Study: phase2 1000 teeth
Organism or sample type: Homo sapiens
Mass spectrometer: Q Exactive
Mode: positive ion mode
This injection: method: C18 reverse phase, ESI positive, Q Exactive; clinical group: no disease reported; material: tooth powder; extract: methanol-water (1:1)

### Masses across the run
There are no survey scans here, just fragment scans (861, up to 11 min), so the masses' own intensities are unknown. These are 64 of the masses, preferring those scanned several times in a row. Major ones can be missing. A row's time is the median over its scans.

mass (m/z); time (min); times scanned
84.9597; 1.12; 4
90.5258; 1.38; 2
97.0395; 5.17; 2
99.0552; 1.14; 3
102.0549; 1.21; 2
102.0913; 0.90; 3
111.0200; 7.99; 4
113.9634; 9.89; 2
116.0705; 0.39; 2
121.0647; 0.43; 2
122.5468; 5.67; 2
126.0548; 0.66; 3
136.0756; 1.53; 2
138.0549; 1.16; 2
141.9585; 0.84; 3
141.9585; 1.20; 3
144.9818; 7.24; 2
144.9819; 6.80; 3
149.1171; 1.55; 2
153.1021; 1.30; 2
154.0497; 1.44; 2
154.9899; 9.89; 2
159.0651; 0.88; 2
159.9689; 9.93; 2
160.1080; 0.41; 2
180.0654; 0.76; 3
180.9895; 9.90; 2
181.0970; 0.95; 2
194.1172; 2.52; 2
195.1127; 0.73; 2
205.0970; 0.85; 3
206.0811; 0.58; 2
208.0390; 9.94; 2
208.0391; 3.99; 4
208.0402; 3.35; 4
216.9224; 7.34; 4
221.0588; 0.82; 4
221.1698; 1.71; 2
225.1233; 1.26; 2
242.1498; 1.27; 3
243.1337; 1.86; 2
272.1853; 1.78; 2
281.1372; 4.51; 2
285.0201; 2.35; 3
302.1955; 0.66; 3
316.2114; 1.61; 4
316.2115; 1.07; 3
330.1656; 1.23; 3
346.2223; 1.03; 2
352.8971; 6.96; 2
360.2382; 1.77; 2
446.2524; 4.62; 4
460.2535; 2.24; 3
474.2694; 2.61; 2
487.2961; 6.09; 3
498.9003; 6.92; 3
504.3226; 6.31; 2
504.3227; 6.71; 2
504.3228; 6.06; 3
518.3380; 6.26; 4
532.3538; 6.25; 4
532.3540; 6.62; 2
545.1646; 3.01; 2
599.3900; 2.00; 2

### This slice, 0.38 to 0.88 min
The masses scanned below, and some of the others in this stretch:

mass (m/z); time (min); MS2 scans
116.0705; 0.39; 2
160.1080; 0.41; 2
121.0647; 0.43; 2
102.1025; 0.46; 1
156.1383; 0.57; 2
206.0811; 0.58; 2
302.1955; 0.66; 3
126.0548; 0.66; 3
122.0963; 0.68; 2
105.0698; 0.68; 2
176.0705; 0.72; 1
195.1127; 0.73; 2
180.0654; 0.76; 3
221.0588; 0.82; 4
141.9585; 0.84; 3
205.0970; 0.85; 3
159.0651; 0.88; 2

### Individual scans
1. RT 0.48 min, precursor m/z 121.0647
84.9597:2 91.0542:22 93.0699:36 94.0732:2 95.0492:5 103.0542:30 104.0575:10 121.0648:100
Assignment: The ion is C8H9O+. Confidence 1.00.
Annotated peaks:
91.0542 = C7H7+
93.0699 = C7H9+
95.0492 = C6H7O+
103.0542 = C8H7+
121.0648 = C8H9O+ precursor

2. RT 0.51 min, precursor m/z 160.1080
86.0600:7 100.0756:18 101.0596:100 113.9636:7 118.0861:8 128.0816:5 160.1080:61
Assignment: C6H14N3O2+; most likely C6H13N3O2 as [M+H]+. No structure assigned. Confidence 1.00.
Possible structures for C6H13N3O2 [M+H]+ (probability):
Guanidinobutyric acid methyl ester, COC(=O)CCCNC(=N)N, p=38%
delta-guanidinovaleric acid, N=C(N)NCCCCC(=O)O, p=7%
not listed, p=55%
Annotated peaks:
86.0600 = C4H8NO+
100.0756 = C5H10NO+
101.0596 = C5H9O2+
118.0861 = C5H12NO2+
128.0816 = C5H10N3O+
160.1080 = C6H14N3O2+ precursor

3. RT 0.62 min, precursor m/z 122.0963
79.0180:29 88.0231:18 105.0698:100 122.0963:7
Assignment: The ion is C8H12N+. Confidence 1.00.
Annotated peaks:
105.0698 = C8H9+
122.0963 = C8H12N+ precursor

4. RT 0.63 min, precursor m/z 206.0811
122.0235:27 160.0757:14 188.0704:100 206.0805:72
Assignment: C11H12NO3+; most likely C11H11NO3 as [M+H]+. No structure assigned. Confidence 0.93.
Possible structures for C11H11NO3 [M+H]+ (probability):
C#CCCC(=O)Nc1c(O)cccc1O (in silico), p=14%
3-[(4-hydroxyanilino)methylidene]oxolan-2-one, O=C1OCCC1=CNc1ccc(O)cc1, p=5%
not listed, p=81%
Annotated peaks:
122.0235 = C6H4NO2+
160.0757 = C10H10NO+
188.0704 = C11H10NO2+
206.0805 = C11H12NO3+ precursor

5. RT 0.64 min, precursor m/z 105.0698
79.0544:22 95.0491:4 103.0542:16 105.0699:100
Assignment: The ion is C8H9+. Possibly formed in the source. Confidence 1.00.
Annotated peaks:
79.0544 = C6H7+
105.0699 = C8H9+ precursor

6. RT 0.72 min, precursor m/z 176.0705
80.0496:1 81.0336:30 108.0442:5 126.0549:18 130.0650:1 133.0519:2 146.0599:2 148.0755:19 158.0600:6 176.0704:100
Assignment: C10H10NO2+; most likely C10H9NO2 as [M+H]+. No structure assigned. Confidence 0.93.
Possible structures for C10H9NO2 [M+H]+ (probability):
Oc1cccnc1Cc1ccco1 (in silico), p=13%
not listed, p=87%
Annotated peaks:
80.0496 = C5H6N+
81.0336 = C5H5O+
108.0442 = C6H6NO+
126.0549 = C6H8NO2+
130.0650 = C9H8N+
146.0599 = C9H8NO+
148.0755 = C9H10NO+
158.0600 = C10H8NO+
176.0704 = C10H10NO2+ precursor

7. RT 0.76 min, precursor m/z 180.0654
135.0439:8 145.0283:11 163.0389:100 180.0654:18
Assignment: The ion is C9H10NO3+. Confidence 1.00.
Annotated peaks:
135.0439 = C8H7O2+
145.0283 = C9H5O2+
163.0389 = C9H7O3+
180.0654 = C9H10NO3+ precursor

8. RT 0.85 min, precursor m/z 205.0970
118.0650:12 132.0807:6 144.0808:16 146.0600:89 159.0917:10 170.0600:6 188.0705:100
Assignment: Level 2: Tryptophan | C11H12N2O2 | [M+H]+ | NC(Cc1c[nH]c2ccccc12)C(=O)O The isomer O=C(O)CNCc1c[nH]c2ccccc12 fits about as well.
Annotated peaks:
118.0650 = C8H8N+
132.0807 = C9H10N+
144.0808 = C10H10N+
146.0600 = C9H8NO+
159.0917 = C10H11N2+
170.0600 = C11H8NO+
188.0705 = C11H10NO2+

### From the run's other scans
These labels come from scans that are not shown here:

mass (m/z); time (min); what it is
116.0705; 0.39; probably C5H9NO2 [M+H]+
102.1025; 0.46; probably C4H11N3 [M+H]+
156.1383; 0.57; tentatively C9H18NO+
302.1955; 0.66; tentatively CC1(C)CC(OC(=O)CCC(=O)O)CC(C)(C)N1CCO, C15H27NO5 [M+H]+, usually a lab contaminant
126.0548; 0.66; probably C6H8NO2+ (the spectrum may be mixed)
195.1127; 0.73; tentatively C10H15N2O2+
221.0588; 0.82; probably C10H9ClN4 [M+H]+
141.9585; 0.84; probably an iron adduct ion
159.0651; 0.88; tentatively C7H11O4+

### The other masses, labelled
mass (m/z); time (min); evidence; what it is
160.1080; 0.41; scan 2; probably C6H13N3O2 [M+H]+
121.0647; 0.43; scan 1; C8H9O+
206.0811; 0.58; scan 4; probably C11H11NO3 [M+H]+
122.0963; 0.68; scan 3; C8H12N+
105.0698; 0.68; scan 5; C8H9+
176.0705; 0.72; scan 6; probably C10H9NO2 [M+H]+
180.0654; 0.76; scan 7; C9H10NO3+
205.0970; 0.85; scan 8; putatively Tryptophan or an isomer, C11H12N2O2 [M+H]+